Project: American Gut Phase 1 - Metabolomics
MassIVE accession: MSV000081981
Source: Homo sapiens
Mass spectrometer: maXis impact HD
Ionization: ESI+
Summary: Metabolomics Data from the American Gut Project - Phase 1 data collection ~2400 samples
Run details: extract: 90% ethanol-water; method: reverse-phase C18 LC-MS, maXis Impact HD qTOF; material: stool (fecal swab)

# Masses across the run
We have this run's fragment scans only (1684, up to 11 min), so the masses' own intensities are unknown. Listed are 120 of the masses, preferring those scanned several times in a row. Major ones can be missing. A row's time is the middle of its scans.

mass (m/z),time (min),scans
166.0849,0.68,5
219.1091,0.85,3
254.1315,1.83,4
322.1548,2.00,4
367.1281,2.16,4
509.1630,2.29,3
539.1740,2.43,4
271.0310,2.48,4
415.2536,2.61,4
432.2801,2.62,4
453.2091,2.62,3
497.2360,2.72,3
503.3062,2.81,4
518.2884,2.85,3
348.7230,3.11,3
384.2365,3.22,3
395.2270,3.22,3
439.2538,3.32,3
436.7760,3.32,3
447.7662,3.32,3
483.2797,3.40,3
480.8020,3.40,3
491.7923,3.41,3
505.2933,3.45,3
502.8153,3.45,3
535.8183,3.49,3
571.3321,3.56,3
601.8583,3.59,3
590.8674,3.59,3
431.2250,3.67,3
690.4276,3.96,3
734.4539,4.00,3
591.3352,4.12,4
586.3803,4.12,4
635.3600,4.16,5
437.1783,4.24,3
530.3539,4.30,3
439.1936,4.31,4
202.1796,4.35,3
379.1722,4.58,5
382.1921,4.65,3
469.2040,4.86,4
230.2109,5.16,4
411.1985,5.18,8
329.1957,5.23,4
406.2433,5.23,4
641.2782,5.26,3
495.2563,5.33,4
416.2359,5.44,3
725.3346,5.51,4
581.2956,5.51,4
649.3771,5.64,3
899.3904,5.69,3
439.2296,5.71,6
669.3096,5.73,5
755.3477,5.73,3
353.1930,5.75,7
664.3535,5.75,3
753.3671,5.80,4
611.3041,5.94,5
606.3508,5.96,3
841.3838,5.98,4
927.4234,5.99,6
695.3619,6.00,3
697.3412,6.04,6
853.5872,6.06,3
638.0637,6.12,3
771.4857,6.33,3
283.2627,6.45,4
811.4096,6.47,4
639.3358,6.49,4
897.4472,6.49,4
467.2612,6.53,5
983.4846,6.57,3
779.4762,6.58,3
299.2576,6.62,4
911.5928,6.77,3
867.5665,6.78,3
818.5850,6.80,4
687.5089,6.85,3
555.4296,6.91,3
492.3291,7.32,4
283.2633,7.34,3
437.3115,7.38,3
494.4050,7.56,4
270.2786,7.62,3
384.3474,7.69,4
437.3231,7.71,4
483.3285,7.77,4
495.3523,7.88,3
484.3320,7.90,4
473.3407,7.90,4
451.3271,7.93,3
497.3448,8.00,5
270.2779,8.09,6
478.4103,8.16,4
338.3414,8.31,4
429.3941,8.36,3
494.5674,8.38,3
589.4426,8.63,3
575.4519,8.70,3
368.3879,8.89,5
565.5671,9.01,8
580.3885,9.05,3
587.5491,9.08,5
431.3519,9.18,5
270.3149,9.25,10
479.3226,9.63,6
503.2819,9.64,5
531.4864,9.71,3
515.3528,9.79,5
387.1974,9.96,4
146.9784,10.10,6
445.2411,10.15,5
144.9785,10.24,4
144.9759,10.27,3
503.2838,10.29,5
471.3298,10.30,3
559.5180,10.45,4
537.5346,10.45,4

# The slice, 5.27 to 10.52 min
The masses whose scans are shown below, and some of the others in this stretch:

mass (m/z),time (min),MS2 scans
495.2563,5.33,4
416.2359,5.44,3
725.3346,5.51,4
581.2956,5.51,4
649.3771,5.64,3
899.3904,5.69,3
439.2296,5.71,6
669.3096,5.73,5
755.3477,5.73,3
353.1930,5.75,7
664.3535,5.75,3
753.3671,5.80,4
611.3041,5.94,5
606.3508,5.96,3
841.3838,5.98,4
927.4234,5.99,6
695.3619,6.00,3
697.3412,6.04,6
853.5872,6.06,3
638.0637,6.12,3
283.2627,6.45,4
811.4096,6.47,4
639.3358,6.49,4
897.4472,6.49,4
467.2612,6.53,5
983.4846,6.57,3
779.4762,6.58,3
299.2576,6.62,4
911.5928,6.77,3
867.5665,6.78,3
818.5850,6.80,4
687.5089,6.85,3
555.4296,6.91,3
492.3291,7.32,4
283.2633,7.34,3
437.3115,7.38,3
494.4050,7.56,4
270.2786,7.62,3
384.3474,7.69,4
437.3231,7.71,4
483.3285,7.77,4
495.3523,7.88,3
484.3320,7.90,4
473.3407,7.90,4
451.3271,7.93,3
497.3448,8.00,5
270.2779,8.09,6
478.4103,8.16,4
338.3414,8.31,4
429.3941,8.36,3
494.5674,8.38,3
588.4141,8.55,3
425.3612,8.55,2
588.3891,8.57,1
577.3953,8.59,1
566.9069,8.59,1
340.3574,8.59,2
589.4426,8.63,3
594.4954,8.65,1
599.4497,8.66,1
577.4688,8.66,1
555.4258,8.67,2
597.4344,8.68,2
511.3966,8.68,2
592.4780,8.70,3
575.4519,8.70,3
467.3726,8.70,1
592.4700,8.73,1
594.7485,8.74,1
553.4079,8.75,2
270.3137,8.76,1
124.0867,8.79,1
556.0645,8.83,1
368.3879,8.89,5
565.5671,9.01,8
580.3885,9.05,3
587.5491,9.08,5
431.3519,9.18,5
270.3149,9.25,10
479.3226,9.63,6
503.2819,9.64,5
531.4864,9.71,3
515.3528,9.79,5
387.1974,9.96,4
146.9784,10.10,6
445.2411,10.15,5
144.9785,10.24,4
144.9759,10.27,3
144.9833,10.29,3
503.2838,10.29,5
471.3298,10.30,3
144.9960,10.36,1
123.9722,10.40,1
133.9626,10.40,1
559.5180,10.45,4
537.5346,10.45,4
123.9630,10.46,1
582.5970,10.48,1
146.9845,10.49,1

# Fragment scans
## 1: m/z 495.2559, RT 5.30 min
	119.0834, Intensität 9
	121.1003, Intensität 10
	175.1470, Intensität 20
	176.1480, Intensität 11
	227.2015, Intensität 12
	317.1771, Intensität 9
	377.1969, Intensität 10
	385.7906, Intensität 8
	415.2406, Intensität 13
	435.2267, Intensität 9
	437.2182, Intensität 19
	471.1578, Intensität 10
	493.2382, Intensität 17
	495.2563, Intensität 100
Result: Best ion formula, uncertain: C24H40NaO9+. This scan alone may not settle the call.

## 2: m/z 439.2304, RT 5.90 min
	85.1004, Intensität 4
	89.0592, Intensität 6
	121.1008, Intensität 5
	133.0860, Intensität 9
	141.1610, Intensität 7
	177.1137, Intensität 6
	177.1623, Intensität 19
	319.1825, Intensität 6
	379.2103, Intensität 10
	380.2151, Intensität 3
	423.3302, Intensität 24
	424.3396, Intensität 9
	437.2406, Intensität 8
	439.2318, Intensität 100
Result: C21H36NaO8+; most likely C21H36O8 as [M+Na]+. No structure assigned.

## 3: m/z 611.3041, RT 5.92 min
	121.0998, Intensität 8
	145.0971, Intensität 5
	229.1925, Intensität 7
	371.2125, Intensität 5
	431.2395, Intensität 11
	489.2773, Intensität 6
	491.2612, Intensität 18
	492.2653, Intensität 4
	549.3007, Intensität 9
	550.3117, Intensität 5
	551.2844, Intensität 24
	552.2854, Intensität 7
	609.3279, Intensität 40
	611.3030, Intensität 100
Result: Best ion formula, uncertain: C29H48NaO12+. This scan alone may not settle the call.

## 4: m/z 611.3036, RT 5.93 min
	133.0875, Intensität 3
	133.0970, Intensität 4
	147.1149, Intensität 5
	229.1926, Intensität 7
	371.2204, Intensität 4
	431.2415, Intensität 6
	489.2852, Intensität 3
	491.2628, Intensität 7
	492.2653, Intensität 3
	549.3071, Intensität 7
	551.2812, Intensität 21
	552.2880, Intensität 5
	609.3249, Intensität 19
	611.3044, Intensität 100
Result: Best ion formula, uncertain: C29H48NaO12+. This scan alone may not settle the call.
Peaks: 611.3044 C29H48NaO12+ precursor | 552.2880 C27H45NaO10+• | 551.2812 C27H44NaO10+ (loss of C2H4O2) | 489.2852 C28H41O7+ | 431.2415 C23H36NaO6+ (loss of C6H12O6) | 371.2204 C21H32NaO4+

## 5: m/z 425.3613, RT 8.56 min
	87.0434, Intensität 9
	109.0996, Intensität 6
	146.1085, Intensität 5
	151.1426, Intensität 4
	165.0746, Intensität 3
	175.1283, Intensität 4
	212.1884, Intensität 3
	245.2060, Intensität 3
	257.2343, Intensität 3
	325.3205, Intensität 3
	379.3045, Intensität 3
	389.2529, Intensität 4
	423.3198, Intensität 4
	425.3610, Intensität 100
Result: Best ion formula, uncertain: C26H49O4+. This scan alone may not settle the call.

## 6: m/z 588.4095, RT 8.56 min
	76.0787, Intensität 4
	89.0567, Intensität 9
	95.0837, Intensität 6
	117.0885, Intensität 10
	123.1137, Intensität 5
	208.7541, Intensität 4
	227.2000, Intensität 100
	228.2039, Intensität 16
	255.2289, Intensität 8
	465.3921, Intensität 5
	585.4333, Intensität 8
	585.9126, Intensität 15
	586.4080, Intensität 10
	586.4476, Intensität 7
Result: Best ion formula, uncertain: C31H58NO9+.
Peaks: 465.3921 C29H53O4+ (loss of C2H5NO5) | 227.2000 C14H27O2+

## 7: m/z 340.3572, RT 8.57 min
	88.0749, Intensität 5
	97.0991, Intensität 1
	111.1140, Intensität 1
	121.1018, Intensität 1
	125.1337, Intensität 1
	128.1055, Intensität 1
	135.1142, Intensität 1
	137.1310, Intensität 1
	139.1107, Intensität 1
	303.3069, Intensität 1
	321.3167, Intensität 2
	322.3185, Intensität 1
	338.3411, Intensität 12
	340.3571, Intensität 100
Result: Best ion formula, uncertain: C22H46NO+. This scan alone may not settle the call.

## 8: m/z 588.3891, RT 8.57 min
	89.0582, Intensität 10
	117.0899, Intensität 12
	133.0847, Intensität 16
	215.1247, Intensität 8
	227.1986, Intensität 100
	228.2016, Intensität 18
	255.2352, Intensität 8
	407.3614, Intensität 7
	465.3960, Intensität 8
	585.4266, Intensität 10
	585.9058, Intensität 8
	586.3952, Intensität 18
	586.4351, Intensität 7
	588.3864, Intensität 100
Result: Best ion formula, uncertain: C34H54NO7+. This scan alone may not settle the call.

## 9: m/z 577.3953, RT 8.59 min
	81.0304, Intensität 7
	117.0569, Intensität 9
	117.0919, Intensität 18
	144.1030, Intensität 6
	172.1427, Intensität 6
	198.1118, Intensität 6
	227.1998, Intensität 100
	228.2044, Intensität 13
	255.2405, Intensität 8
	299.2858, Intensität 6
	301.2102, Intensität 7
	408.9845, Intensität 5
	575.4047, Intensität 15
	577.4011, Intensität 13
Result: Best ion formula, uncertain: C30H57O10+. This scan alone may not settle the call.
Structure candidates for C30H56O10 [M+H]+, most likely first: C=C(C)C(=O)OCCOCCOCCOCCOCCOCCOCCOC(=O)CCCCCCCCCCC, p=10% | CCCCCCCCCCCC(O)CC(=O)OC(CCCCCCC)CC(=O)OC1OC(CO)C(O)C(O)C1O, p=7% | CCCCCCCCCCCC(CC(=O)OC(=O)CC(O)CCCCCCC)OC1OC(CO)C(O)C(O)C1O, p=7% | CCCCCCCCCCCC(CC(=O)OC(CCCCCCC)CC(=O)O)OC1OC(CO)C(O)C(O)C1O, p=4% | something else, p=72%
Peaks: 227.1998 C14H27O2+

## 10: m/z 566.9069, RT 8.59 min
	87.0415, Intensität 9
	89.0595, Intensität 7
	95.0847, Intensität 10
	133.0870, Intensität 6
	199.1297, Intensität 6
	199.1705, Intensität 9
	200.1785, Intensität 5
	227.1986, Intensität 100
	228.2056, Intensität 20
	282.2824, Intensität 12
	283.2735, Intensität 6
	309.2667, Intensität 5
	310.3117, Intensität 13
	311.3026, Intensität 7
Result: Low-mass fragments fit 95.0847 C7H11+, 89.0595 C4H9O2+. No formula scored well. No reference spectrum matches.

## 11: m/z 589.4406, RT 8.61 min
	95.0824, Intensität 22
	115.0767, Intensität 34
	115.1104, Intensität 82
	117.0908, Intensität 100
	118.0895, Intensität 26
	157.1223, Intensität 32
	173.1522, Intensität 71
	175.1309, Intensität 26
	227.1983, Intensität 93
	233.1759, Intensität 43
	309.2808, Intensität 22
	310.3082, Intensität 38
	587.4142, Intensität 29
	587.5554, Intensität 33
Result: Low-mass fragments fit 157.1223 C9H17O2+. No formula scored well. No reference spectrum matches.

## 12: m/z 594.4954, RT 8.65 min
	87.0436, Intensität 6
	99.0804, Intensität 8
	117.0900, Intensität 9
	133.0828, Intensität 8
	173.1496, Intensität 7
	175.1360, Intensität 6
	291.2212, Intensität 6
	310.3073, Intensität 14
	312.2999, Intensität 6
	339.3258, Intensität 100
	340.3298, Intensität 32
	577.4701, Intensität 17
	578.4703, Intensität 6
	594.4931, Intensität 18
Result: C32H68NO8+; most likely C32H64O8 as [M+NH4]+. No structure assigned. Some main peaks are unassigned, so the spectrum may be mixed.

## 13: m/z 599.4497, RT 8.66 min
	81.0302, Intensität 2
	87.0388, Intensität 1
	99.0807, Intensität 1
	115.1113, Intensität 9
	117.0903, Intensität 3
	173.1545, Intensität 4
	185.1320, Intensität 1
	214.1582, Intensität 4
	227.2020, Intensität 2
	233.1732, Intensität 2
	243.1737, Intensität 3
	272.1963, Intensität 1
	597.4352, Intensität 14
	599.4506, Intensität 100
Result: Elutes with scan 12, and the two masses fit one molecule, C32H64O8, as [M+NH4]+ there and [M+Na]+ here. The ion is then C32H64NaO8+.

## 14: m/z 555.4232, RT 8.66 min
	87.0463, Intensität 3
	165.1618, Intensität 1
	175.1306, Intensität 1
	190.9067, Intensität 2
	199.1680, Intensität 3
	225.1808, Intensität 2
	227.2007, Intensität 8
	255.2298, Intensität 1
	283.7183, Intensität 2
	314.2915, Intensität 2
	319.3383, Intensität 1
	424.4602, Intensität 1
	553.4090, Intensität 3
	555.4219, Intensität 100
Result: Best ion formula, uncertain: C30H60NaO7+.

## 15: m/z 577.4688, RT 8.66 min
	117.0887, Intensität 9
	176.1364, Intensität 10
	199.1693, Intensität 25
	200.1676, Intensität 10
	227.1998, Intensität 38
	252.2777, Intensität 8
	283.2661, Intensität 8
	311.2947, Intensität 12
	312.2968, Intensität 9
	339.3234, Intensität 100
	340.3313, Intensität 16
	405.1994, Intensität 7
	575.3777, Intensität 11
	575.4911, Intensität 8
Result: Comes out with scan 12, and the two masses fit one molecule, C32H64O8, as [M+NH4]+ there and [M+H]+ here. So this ion is probably C32H65O8+.
Peaks: 339.3234 C22H43O2+ | 311.2947 C20H39O2+ | 227.1998 C14H27O2+ | 199.1693 C12H23O2+

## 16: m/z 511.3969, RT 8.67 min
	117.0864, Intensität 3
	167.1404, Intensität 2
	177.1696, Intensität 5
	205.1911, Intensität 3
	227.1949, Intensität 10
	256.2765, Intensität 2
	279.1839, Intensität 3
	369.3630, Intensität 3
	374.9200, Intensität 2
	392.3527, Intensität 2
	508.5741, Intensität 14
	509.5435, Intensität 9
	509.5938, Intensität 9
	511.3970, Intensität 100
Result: Best ion formula, uncertain: C28H56NaO6+.

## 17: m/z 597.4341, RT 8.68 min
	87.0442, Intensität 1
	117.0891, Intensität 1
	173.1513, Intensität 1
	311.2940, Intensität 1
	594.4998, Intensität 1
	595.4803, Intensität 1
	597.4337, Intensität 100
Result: Best ion formula, uncertain: C32H62NaO8+. Another ion of the same compound would help confirm this.

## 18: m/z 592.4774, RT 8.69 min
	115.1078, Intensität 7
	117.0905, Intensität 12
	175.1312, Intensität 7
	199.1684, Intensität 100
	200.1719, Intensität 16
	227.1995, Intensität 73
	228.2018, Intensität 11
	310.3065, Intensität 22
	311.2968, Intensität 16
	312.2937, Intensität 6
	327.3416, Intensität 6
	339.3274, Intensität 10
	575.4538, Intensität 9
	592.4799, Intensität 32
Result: Best ion formula, uncertain: C32H66NO8+. Another ion of the same compound would help confirm this.
Peaks: 592.4799 C32H66NO8+ precursor | 575.4538 C32H63O8+ (loss of NH3) | 227.1995 C14H27O2+ | 199.1684 C12H23O2+ | 117.0905 C6H13O2+

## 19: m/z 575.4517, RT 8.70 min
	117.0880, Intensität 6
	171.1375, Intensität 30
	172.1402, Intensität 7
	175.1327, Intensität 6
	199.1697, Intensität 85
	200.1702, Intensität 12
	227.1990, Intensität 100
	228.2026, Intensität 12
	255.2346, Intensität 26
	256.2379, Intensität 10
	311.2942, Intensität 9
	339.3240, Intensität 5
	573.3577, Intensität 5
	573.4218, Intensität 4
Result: Tentatively CCCCCCCCCCCC(=O)OCCOCCOCCOCCOCCOC(=O)CCCCCCCCC or a related isomer (C32H62O8, [M+H]+). Class: Glycerolipids.
Peaks: 339.3240 C22H43O2+ | 311.2942 C20H39O2+ | 227.1990 C14H27O2+ | 199.1697 C12H23O2+ | 175.1327 C9H19O3+ | 171.1375 C10H19O2+

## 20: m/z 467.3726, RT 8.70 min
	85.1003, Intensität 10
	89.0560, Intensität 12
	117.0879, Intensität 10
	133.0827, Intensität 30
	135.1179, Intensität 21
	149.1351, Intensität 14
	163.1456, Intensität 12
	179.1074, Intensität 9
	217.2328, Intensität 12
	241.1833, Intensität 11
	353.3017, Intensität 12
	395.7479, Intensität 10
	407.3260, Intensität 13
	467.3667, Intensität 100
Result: Best ion formula, uncertain: C26H52NaO5+. Another ion of the same compound would help confirm this.

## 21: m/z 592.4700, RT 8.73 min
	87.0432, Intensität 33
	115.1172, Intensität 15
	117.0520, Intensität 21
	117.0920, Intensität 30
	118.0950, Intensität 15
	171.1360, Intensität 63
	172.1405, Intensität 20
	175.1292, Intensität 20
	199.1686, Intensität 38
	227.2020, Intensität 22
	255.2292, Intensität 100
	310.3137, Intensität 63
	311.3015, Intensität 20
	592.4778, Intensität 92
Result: Low-mass fragments fit 87.0432 C4H7O2+. No formula scored well. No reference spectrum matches.

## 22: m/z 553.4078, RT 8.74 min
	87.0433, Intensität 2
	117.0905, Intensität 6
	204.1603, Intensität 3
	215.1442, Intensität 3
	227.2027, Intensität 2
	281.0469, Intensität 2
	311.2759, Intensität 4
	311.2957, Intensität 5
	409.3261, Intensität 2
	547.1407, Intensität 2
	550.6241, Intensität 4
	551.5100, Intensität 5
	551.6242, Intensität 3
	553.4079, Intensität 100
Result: Best ion formula, uncertain: C30H58NaO7+. This scan alone may not settle the call.

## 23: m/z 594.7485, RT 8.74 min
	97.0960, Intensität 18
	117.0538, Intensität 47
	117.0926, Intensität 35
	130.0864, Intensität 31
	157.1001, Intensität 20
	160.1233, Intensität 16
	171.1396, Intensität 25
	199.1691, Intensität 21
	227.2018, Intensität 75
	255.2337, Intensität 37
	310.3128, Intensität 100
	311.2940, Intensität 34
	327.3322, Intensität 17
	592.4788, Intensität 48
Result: Low-mass fragments fit 157.1001 C12H13+, 130.0864 C6H12NO2+, 117.0538 C5H9O3+. No formula scored well. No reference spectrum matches.

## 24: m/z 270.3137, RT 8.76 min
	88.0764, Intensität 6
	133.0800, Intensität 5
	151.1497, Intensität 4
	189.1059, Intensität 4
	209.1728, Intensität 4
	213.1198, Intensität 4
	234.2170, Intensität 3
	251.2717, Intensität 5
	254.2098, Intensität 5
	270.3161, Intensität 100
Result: Best ion formula, uncertain: C18H40N+. This scan alone may not settle the call.

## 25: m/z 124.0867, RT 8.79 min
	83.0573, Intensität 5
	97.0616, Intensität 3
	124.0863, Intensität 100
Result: Composition C6H10N3+; not identified further. This scan alone may not settle the call.

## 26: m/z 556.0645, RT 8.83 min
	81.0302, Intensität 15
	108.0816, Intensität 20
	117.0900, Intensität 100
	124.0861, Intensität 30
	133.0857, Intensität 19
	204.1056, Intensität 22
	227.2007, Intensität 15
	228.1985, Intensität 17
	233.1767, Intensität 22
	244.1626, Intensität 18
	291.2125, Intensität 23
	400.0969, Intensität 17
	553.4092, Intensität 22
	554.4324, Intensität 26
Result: Low-mass fragments fit 124.0861 C6H10N3+. No formula scored well. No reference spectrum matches.

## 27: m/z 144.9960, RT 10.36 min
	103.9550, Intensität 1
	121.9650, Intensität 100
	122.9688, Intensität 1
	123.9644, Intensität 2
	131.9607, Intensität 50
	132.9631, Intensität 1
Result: Reads as inorganic or metal-containing ion.

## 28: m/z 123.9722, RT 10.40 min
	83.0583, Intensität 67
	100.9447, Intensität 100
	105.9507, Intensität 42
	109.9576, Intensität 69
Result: Reads as inorganic or metal-containing ion.

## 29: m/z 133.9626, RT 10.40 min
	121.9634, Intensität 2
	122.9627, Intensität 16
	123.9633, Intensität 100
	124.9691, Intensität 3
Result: Reads as inorganic or metal-containing ion. This scan alone may not settle the call.

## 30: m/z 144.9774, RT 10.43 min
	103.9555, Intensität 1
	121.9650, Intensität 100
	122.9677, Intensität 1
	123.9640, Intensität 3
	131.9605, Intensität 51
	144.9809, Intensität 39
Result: Reads as inorganic or metal-containing ion.

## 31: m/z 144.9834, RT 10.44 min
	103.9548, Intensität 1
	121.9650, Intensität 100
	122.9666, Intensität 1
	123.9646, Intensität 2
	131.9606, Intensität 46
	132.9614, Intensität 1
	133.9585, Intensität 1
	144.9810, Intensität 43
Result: Reads as inorganic or metal-containing ion.

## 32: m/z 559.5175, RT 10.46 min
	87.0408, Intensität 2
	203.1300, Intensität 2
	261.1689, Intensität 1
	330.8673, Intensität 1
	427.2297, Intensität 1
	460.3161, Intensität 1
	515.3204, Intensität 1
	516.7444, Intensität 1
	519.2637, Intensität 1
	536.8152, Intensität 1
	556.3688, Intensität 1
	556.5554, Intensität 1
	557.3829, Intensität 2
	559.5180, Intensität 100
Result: Best ion formula, uncertain: C34H68N2NaO2+. Another ion of the same compound would help confirm this.

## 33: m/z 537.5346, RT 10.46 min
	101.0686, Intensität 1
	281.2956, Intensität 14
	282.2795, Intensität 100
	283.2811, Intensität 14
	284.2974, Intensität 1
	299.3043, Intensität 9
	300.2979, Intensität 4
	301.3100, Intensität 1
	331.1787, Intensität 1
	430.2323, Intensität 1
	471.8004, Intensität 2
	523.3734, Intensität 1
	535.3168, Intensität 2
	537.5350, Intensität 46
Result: Tentatively N-[2-(hexadecanoylamino)ethyl]hexadecanamide, CCCCCCCCCCCCCCCC(=O)NCCNC(=O)CCCCCCCCCCCCCCC or a related isomer (C34H68N2O2, [M+H]+). Class: Fatty Acyls. This scan alone may not settle the call.
Peaks: 537.5350 C34H69N2O2+ precursor | 299.3043 C18H39N2O+ | 282.2795 C18H36NO+ | 281.2956 C18H37N2+

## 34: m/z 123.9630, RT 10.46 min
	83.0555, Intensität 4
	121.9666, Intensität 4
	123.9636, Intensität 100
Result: Reads as inorganic or metal-containing ion. This scan alone may not settle the call.

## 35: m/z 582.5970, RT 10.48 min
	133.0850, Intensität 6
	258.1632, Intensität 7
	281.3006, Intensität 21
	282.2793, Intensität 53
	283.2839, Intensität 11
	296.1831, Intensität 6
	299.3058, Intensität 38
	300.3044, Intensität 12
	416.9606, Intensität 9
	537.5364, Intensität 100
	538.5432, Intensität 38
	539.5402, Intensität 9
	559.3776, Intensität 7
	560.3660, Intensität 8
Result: Likely N-[2-(hexadecanoylamino)ethyl]octadecanamide, CCCCCCCCCCCCCCCCCC(=O)NCCNC(=O)CCCCCCCCCCCCCCC or a close isomer (C36H72N2O2, [M+NH4]+).
Peaks: 537.5364 C34H69N2O2+ (loss of C2H7N) | 299.3058 C18H39N2O+ | 282.2793 C18H36NO+

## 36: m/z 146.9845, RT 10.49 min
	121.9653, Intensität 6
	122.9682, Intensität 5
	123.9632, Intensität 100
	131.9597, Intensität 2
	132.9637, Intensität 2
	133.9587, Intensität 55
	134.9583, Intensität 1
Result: Reads as inorganic or metal-containing ion.

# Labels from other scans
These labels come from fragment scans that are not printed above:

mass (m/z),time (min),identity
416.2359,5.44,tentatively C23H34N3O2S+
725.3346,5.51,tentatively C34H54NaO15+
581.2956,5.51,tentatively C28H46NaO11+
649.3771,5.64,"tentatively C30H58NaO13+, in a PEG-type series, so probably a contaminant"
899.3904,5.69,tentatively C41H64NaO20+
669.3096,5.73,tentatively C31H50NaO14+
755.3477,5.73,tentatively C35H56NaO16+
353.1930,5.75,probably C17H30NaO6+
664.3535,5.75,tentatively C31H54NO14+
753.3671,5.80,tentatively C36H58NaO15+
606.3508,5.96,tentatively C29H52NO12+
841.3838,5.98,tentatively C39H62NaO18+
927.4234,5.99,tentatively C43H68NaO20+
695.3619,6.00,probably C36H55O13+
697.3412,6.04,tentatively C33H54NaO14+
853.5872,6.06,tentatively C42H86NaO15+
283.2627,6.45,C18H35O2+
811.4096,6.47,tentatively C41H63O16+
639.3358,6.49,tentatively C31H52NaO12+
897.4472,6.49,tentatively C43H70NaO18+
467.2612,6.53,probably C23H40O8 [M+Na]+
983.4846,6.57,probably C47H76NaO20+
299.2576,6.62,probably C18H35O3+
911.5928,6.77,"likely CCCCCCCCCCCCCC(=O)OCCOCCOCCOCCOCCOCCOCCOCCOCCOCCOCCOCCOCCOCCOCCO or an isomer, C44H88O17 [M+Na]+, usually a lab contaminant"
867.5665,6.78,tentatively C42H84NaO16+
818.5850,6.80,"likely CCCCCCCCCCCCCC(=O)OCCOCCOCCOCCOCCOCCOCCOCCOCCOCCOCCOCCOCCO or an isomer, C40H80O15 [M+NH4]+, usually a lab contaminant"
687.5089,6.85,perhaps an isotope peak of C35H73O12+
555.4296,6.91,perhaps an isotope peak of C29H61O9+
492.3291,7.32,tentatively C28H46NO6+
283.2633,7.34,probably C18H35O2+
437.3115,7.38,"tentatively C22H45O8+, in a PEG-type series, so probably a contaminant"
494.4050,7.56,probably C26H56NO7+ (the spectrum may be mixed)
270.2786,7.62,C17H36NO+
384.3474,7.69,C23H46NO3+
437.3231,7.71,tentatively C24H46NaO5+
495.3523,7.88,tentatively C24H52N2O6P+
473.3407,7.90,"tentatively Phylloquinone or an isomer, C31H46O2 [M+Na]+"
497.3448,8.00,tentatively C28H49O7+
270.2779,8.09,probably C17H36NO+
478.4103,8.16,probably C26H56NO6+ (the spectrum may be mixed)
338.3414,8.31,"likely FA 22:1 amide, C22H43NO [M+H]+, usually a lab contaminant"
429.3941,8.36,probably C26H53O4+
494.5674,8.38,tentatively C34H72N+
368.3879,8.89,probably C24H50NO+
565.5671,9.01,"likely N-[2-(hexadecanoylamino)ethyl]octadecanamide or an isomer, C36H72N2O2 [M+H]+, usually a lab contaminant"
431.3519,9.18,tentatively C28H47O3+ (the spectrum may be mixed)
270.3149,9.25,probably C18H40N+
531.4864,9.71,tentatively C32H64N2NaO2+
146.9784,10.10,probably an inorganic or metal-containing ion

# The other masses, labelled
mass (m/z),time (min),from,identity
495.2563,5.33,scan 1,tentatively C24H40NaO9+
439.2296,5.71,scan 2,probably C21H36O8 [M+Na]+
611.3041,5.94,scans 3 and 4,tentatively C29H48NaO12+
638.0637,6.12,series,"probably an ethoxylated polymer, one of a series with steps of C2H4O"
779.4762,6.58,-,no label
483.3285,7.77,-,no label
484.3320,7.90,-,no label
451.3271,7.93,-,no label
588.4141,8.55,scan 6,tentatively C31H58NO9+
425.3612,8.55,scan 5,tentatively C26H49O4+
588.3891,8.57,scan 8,tentatively C34H54NO7+
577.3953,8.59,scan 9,tentatively C30H57O10+
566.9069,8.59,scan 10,no label
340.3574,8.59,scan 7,tentatively C22H46NO+
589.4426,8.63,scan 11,no label
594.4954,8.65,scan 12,probably C32H64O8 [M+NH4]+ (the spectrum may be mixed)
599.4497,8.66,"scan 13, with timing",probably [M+Na]+ of the molecule that gives 594.4954 (C32H64O8)
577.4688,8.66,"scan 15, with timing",probably [M+H]+ of the molecule that gives 594.4954 (C32H64O8)
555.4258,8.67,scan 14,tentatively C30H60NaO7+
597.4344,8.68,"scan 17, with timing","probably [M+Na]+ of the molecule that gives 575.4519 (C32H62O8), usually a lab contaminant"
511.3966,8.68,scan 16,tentatively C28H56NaO6+
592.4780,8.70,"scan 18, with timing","probably [M+NH4]+ of the molecule that gives 575.4519 (C32H62O8), usually a lab contaminant"
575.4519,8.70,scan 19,"tentatively CCCCCCCCCCCC(=O)OCCOCCOCCOCCOCCOC(=O)CCCCCCCCC or an isomer, C32H62O8 [M+H]+, usually a lab contaminant"
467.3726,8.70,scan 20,tentatively C26H52NaO5+
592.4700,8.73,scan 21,no label
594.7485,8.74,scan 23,no label
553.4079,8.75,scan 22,tentatively C30H58NaO7+
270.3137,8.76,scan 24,tentatively C18H40N+
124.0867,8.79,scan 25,probably C6H10N3+
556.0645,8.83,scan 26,no label
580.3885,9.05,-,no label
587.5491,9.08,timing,"probably [M+Na]+ of the molecule that gives 565.5671 (likely N-[2-(hexadecanoylamino)ethyl]octadecanamide or an isomer), usually a lab contaminant"
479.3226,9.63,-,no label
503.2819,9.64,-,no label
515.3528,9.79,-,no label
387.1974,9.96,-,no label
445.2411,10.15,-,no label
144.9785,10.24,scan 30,probably an inorganic or metal-containing ion
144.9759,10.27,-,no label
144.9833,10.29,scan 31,probably an inorganic or metal-containing ion
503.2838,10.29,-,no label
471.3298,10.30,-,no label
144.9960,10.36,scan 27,probably an inorganic or metal-containing ion
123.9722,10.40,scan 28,probably an inorganic or metal-containing ion
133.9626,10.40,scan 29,probably an inorganic or metal-containing ion
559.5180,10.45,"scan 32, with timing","probably [M+Na]+ of the molecule that gives 537.5346 (tentatively N-[2-(hexadecanoylamino)ethyl]hexadecanamide or an isomer), usually a lab contaminant"
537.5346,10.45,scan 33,"tentatively N-[2-(hexadecanoylamino)ethyl]hexadecanamide or an isomer, C34H68N2O2 [M+H]+, usually a lab contaminant"
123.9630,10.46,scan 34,probably an inorganic or metal-containing ion
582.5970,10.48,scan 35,"likely N-[2-(hexadecanoylamino)ethyl]octadecanamide or an isomer, C36H72N2O2 [M+NH4]+, usually a lab contaminant"
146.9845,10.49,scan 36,probably an inorganic or metal-containing ion

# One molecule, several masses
- At 8.65 min, 3 masses probably come from one molecule, C32H64O8: 594.4954 [M+NH4]+, 577.4688 [M+H]+ and 599.4497 [M+Na]+.
- At 8.70 min, 3 masses probably come from one molecule, tentatively CCCCCCCCCCCC(=O)OCCOCCOCCOCCOCCOC(=O)CCCCCCCCC or an isomer (C32H62O8), usually a lab contaminant: 575.4519 [M+H]+, 597.4344 [M+Na]+ and 592.4780 [M+NH4]+.
- At 9.01 min, 2 masses probably come from one molecule, likely N-[2-(hexadecanoylamino)ethyl]octadecanamide or an isomer (C36H72N2O2), usually a lab contaminant: 565.5671 [M+H]+ and 587.5491 [M+Na]+.
- At 10.45 min, 2 masses probably come from one molecule, tentatively N-[2-(hexadecanoylamino)ethyl]hexadecanamide or an isomer (C34H68N2O2), usually a lab contaminant: 537.5346 [M+H]+ and 559.5180 [M+Na]+.